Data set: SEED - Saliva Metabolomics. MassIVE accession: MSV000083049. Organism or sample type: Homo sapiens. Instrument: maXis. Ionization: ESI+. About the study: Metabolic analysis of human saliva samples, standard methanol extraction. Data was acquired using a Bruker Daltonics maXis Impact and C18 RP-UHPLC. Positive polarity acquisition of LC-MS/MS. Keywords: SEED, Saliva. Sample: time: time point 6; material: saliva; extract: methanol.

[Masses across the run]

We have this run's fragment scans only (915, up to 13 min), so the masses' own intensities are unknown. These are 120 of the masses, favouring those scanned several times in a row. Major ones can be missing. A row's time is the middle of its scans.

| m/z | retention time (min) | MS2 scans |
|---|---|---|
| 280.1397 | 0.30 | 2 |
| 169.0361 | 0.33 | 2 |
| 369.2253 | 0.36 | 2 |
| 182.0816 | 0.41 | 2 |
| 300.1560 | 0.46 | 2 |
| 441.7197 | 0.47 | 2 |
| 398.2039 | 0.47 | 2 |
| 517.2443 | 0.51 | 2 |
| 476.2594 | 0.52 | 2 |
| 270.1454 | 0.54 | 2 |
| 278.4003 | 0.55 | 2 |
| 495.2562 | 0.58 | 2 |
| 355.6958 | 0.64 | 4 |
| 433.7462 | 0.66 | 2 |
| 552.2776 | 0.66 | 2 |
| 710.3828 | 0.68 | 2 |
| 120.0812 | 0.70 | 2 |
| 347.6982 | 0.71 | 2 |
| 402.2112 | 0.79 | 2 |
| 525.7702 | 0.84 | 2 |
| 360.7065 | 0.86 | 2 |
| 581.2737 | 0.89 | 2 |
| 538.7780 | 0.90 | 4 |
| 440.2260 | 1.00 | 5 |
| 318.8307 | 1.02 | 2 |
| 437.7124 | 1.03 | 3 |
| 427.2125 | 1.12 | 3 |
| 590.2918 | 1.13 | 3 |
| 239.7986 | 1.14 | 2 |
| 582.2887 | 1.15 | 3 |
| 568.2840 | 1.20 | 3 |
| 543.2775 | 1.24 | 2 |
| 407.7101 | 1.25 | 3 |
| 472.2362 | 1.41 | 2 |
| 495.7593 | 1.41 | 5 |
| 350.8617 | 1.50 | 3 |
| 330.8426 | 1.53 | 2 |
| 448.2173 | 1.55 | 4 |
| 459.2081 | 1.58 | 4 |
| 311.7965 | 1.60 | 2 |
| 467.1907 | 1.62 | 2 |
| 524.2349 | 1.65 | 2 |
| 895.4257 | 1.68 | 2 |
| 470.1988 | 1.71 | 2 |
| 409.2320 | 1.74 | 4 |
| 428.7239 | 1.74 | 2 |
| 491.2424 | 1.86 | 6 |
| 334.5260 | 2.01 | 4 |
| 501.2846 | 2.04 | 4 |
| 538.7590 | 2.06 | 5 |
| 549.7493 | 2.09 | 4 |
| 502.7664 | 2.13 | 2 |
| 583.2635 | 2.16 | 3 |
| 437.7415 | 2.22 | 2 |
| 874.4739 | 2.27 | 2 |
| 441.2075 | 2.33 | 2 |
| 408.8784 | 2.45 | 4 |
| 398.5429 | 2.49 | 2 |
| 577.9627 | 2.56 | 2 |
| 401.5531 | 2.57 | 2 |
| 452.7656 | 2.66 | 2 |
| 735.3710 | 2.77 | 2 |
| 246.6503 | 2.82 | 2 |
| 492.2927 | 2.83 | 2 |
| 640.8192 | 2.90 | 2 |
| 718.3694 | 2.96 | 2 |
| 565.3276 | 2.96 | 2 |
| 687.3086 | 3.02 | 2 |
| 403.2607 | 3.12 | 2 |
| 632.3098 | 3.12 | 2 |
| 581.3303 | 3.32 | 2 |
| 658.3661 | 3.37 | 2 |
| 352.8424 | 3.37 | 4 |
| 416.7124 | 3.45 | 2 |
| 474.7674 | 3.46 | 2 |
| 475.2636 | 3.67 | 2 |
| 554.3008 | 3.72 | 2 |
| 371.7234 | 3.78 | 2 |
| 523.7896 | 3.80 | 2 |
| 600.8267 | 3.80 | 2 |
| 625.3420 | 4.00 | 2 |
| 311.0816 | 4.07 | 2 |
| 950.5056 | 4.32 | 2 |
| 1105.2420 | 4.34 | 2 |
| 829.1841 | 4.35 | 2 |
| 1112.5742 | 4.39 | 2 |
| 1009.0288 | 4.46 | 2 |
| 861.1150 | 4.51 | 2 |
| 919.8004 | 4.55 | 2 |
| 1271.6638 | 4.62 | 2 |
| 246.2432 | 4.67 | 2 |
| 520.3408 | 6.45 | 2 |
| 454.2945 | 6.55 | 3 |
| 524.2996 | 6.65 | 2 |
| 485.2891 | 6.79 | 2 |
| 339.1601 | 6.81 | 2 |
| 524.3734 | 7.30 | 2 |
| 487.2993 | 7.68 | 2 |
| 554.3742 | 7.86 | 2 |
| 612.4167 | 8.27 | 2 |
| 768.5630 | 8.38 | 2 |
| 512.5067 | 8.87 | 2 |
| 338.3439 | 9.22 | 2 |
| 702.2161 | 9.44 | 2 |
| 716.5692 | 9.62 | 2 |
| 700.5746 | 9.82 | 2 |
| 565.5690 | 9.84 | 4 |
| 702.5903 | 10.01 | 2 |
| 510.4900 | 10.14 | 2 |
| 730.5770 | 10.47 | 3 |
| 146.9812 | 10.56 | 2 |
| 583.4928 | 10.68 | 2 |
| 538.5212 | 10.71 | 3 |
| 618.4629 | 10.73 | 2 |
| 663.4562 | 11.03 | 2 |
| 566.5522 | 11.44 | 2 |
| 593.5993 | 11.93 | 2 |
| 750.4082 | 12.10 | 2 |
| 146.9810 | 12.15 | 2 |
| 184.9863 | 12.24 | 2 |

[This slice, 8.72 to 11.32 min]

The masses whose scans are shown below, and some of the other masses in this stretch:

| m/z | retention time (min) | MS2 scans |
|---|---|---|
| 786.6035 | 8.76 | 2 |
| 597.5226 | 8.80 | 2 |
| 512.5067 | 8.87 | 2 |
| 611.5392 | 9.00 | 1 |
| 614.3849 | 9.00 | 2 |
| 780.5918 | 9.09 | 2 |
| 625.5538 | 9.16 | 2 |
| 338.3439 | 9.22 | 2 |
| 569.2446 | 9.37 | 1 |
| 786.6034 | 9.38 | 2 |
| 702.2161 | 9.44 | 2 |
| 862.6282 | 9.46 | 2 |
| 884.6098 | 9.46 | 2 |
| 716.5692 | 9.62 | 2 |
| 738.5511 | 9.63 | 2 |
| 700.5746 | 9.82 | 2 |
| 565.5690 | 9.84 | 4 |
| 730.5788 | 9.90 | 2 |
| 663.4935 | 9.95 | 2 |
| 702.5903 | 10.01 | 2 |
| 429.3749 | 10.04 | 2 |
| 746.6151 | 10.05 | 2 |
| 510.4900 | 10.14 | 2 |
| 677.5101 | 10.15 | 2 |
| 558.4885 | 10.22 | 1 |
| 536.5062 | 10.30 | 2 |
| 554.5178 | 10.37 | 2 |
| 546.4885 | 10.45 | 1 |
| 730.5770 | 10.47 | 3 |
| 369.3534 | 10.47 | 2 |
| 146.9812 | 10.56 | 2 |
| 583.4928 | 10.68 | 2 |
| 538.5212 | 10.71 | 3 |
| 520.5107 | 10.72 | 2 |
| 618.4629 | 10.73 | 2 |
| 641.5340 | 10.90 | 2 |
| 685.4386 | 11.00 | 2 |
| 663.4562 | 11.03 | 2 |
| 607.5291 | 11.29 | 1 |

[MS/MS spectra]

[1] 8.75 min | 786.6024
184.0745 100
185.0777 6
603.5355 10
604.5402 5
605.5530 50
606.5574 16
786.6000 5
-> Fragments are those of a phosphatidylcholine. Mass fits PC 36:2, C44H84NO8P, as [M+H]+.
Fragment ions: 184.0745 C5H15NO4P+ | 603.5355 C39H71O4+ | 605.5530 C39H73O4+ | 786.6000 C44H85NO8P+ (precursor)

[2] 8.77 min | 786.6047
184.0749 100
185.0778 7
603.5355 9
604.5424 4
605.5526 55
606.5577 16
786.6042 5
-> Fragments are those of a phosphatidylcholine. Mass fits PC 36:2, C44H84NO8P, as [M+H]+. Only the total of carbons and double bonds is known.
Fragment ions: 184.0749 C5H15NO4P+ | 603.5355 C39H71O4+ | 605.5526 C39H73O4+ | 786.6042 C44H85NO8P+ (precursor)

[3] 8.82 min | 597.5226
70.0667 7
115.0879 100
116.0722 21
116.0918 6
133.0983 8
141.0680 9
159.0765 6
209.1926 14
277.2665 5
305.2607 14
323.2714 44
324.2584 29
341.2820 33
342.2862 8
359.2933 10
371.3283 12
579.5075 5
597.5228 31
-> C35H69N2O5+; most likely C35H68N2O5 as [M+H]+. No structure assigned. Class: Carboxylic acids and derivatives.
Structure candidates for C35H68N2O5 [M+H]+, most likely first: CCCCCCCCCCCCCCCC(=O)OC(CCCCCCCCCCC)CC(=O)NC(CCCN)C(=O)O (in silico), p=19% | CCCCCCCCCCCCCCCC(=O)OC(CCCCCC)CCCCCCC(=O)NC(CCCN)C(=O)O, p=4% | CCCCCCCCCCCCCCCC(=O)NCCCC(NC(=O)CC(O)CCCCCCCCCCC)C(=O)O (in silico), p=3% | other, p=74%
Fragment ions: 115.0879 C5H11N2O+ | 116.0722 C5H10NO2+ | 133.0983 C5H13N2O2+ | 159.0765 C6H11N2O3+ | 277.2665 C18H33N2+ | 305.2607 C19H33N2O+ | 323.2714 C19H35N2O2+ | 324.2584 C22H32N2+• | 341.2820 C19H37N2O3+ | 359.2933 C19H39N2O4+ | 371.3283 C21H43N2O3+ | 597.5228 C35H69N2O5+ (precursor)

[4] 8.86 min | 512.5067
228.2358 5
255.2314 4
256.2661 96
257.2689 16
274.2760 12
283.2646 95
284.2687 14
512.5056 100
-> The ion is C32H66NO3+.
Fragment ions: 256.2661 C16H34NO+ | 274.2760 C16H36NO2+ | 283.2646 C18H35O2+ | 512.5056 C32H66NO3+ (precursor)

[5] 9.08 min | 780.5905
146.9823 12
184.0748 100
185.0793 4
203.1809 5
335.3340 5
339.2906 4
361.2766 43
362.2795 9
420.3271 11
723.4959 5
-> The ion is C45H83NO7P+. Class: Glycerophospholipids. A better scan would help confirm this.
Fragment ions: 184.0748 C5H15NO4P+ | 203.1809 C15H23+ | 335.3340 C23H43O+ | 339.2906 C21H39O3+ | 361.2766 C23H37O3+

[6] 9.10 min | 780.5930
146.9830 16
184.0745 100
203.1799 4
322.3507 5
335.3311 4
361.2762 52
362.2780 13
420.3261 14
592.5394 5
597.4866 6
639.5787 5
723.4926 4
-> The ion is C45H83NO7P+. Class: Glycerophospholipids.
Fragment ions: 184.0745 C5H15NO4P+ | 203.1799 C15H23+ | 335.3311 C23H43O+ | 361.2762 C23H37O3+ | 420.3261 C22H47NO4P+ | 597.4866 C32H70O7P+

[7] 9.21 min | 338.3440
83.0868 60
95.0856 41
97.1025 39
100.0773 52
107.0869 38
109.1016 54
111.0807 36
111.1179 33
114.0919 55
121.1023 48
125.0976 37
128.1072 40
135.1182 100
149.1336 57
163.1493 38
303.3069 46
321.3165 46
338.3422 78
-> The ion is C22H44NO+. Class: Fatty Acyls.
Fragment ions: 83.0868 C6H11+ | 95.0856 C7H11+ | 97.1025 C7H13+ | 107.0869 C8H11+ | 109.1016 C8H13+ | 111.0807 C7H11O+ | 111.1179 C8H15+ | 114.0919 C6H12NO+ | 121.1023 C9H13+ | 125.0976 C8H13O+ | 128.1072 C7H14NO+ | 135.1182 C10H15+ | 149.1336 C11H17+ | 163.1493 C12H19+ | 303.3069 C22H39+ (H2O + NH3 lost) | 321.3165 C22H41O+ (NH3 lost) | 338.3422 C22H44NO+ (precursor)

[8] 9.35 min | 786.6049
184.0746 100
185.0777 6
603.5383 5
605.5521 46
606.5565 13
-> Lipid: PC 36:2 (C44H84NO8P, [M+H]+). Sum composition; the individual chains are not resolved.
Fragment ions: 184.0746 C5H15NO4P+ | 603.5383 C39H71O4+ | 605.5521 C39H73O4+

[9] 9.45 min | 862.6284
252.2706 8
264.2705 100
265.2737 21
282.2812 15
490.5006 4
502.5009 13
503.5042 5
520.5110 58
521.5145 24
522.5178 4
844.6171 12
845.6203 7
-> [M+H]+ of Hex2Cer 18:1;O2/16:0, C46H87NO13; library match, given at the level the spectrum supports. Double-bond positions are not determined. Compound class: dihexosylceramide.
Fragment ions: 252.2706 C17H34N+ | 264.2705 C18H34N+ | 282.2812 C18H36NO+ | 490.5006 C33H64NO+ | 502.5009 C34H64NO+ | 520.5110 C34H66NO2+ | 844.6171 C46H86NO12+ (H2O lost)

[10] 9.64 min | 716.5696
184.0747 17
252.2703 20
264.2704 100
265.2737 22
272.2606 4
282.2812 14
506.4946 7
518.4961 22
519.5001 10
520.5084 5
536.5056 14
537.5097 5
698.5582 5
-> C40H78NO9+; most likely C40H77NO9 as [M+H]+. No structure assigned. Class: Sphingolipids.
Fragment ions: 252.2703 C17H34N+ | 264.2704 C18H34N+ | 272.2606 C16H34NO2+ | 282.2812 C18H36NO+ | 506.4946 C33H64NO2+ | 518.4961 C34H64NO2+ | 536.5056 C34H66NO3+ | 698.5582 C40H76NO8+ (H2O lost)

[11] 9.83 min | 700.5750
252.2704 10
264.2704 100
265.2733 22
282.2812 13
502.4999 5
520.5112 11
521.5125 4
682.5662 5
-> HexCer 18:1;O2/16:0, C40H77NO8, [M+H]+; hexosylceramide by its class-specific fragments. Double-bond positions are not determined.
Fragment ions: 252.2704 C17H34N+ | 264.2704 C18H34N+ | 282.2812 C18H36NO+ | 502.4999 C34H64NO+ | 520.5112 C34H66NO2+ | 682.5662 C40H76NO7+ (H2O lost)

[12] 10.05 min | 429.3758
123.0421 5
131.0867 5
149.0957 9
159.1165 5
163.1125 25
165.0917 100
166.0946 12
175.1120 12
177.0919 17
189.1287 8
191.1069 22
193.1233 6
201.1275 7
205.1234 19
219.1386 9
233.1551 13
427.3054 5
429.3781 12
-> The ion is C29H49O2+. Class: Prenol lipids.
Structure candidates for C29H48O2 [M+H]+, most likely first: Cc1c(C)c2c(c(C)c1O)CCC(C)(C=CCC(C)CCCC(C)CCCC(C)C)O2, p=26% | other, p=74%
Fragment ions: 131.0867 C10H11+ | 163.1125 C11H15O+ | 165.0917 C10H13O2+ | 175.1120 C12H15O+ | 177.0919 C11H13O2+ | 189.1287 C13H17O+ | 191.1069 C12H15O2+ | 193.1233 C12H17O2+ | 201.1275 C14H17O+ | 205.1234 C13H17O2+ | 219.1386 C14H19O2+ | 233.1551 C15H21O2+ | 429.3781 C29H49O2+ (precursor)

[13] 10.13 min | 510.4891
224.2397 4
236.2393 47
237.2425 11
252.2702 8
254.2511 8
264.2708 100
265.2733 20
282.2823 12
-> Level 3: Cer 32:1;O2 | C32H63NO3 | [M+H]+. Sum composition; the individual chains are not resolved.
Fragment ions: 224.2397 C15H30N+ | 236.2393 C16H30N+ | 252.2702 C17H34N+ | 264.2708 C18H34N+ | 282.2823 C18H36NO+

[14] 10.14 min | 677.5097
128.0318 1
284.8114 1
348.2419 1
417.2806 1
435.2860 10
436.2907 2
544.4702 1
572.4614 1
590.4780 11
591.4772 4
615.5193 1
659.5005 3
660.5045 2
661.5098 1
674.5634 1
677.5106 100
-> C37H70N2NaO7+; most likely C37H70N2O7 as [M+Na]+. No structure assigned. Class: Carboxylic acids and derivatives.
Structure candidates for C37H70N2O7 [M+Na]+, most likely first: CC(C)CCCCCCCCCCCC(=O)OC(CCCCCCCCCCCC(C)C)CC(=O)NCC(=O)NC(CO)C(=O)O, p=48% | NAGlySer 15:0/17:0, CCCCCCCCCCCCCCC(=O)OC(CCCCCCCC)CCCCCCCC(=O)NCC(=O)NC(CO)C(=O)O, p=7% | CCCC(C)CCCCCCCCCC(CC(=O)NCC(=O)NC(CO)C(=O)O)OC(=O)CCCCCCCCCCCC(C)C, p=5% | other, p=40%
Fragment ions: 128.0318 C3H7NNaO3+ | 348.2419 C17H34NO6+ | 435.2860 C22H40N2NaO5+ | 544.4702 C33H63NNaO3+ | 590.4780 C34H65NNaO5+ (C3H5NO2 lost) | 659.5005 C37H68N2NaO6+ (H2O lost) | 677.5106 C37H70N2NaO7+ (precursor)

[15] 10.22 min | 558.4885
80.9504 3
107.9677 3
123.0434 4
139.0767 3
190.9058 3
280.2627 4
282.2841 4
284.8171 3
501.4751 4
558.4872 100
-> The ion is C34H65NNaO3+. This ion alone may not settle the call.

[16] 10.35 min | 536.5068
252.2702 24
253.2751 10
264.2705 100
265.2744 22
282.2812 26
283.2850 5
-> Fragments are those of a ceramide. Mass fits Cer 18:1;O2/16:1, C34H65NO3, as [M+H]+.
Fragment ions: 252.2702 C17H34N+ | 264.2705 C18H34N+ | 282.2812 C18H36NO+

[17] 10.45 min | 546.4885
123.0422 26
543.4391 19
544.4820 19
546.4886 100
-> The ion is C33H65NNaO3+. This ion alone may not settle the call.

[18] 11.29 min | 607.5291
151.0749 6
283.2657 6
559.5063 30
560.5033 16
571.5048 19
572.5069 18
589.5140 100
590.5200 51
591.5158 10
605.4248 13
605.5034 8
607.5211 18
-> Likely inorganic or metal-containing ion.

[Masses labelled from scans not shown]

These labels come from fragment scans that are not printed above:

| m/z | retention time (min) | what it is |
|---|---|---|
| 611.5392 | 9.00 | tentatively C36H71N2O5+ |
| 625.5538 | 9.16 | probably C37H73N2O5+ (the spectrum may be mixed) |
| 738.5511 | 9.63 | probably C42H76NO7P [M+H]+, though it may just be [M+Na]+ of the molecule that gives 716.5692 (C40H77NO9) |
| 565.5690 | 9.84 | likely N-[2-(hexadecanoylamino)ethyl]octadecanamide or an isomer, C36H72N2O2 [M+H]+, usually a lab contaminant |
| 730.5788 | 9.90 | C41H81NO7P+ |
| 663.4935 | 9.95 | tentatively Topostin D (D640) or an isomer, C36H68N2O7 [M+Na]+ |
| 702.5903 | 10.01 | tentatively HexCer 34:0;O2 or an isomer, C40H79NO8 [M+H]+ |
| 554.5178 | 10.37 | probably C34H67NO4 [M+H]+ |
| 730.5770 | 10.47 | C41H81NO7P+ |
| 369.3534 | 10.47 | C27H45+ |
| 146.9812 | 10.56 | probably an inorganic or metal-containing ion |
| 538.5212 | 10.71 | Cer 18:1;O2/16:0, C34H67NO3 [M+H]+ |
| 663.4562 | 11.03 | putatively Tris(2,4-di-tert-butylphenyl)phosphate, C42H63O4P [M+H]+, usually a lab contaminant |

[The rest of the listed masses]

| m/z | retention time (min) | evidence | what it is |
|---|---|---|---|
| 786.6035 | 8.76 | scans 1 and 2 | PC 36:2, C44H84NO8P [M+H]+ |
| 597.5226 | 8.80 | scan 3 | probably C35H68N2O5 [M+H]+ |
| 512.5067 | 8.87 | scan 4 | C32H66NO3+ |
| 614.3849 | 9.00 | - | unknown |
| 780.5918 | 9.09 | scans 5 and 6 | probably C45H83NO7P+ |
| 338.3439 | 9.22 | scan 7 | C22H44NO+ |
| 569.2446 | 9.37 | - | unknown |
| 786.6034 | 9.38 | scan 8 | PC 36:2, C44H84NO8P [M+H]+ |
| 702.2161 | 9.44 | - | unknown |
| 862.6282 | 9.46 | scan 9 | putatively Hex2Cer 18:1;O2/16:0, C46H87NO13 [M+H]+ |
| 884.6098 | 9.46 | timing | probably [M+Na]+ of the molecule that gives 862.6282 (putatively Hex2Cer 18:1;O2/16:0) |
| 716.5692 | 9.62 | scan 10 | probably C40H77NO9 [M+H]+ |
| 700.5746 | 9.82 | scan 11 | HexCer 18:1;O2/16:0, C40H77NO8 [M+H]+ |
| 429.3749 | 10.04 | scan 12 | C29H49O2+ |
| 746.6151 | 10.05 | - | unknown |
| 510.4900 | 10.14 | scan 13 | Cer 32:1;O2, C32H63NO3 [M+H]+ |
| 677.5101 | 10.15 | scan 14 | probably C37H70N2O7 [M+Na]+ |
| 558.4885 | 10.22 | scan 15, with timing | probably [M+Na]+ of the molecule that gives 536.5062 (Cer 18:1;O2/16:1) |
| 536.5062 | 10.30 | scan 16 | Cer 18:1;O2/16:1, C34H65NO3 [M+H]+ |
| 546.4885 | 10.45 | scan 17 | probably C33H65NNaO3+ |
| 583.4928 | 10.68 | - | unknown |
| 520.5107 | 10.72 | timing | probably [M+H-H2O]+ of the molecule that gives 538.5212 (Cer 18:1;O2/16:0) |
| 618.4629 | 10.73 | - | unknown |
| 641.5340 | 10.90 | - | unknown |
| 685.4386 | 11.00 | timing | probably [M+Na]+ of the molecule that gives 663.4562 (putatively Tris(2,4-di-tert-butylphenyl)phosphate), usually a lab contaminant |
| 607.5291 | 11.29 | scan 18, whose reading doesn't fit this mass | unknown |

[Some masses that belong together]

- At 9.46 min, 2 masses probably come from one molecule, putatively Hex2Cer 18:1;O2/16:0 (C46H87NO13): 862.6282 [M+H]+ and 884.6098 [M+Na]+.
- At 10.30 min, 2 masses probably come from one molecule, Cer 18:1;O2/16:1 (C34H65NO3): 536.5062 [M+H]+ and 558.4885 [M+Na]+.
- At 10.71 min, 2 masses probably come from one molecule, Cer 18:1;O2/16:0 (C34H67NO3): 538.5212 [M+H]+ and 520.5107 [M+H-H2O]+.
- At 11.03 min, 2 masses probably come from one molecule, putatively Tris(2,4-di-tert-butylphenyl)phosphate (C42H63O4P), usually a lab contaminant: 663.4562 [M+H]+ and 685.4386 [M+Na]+.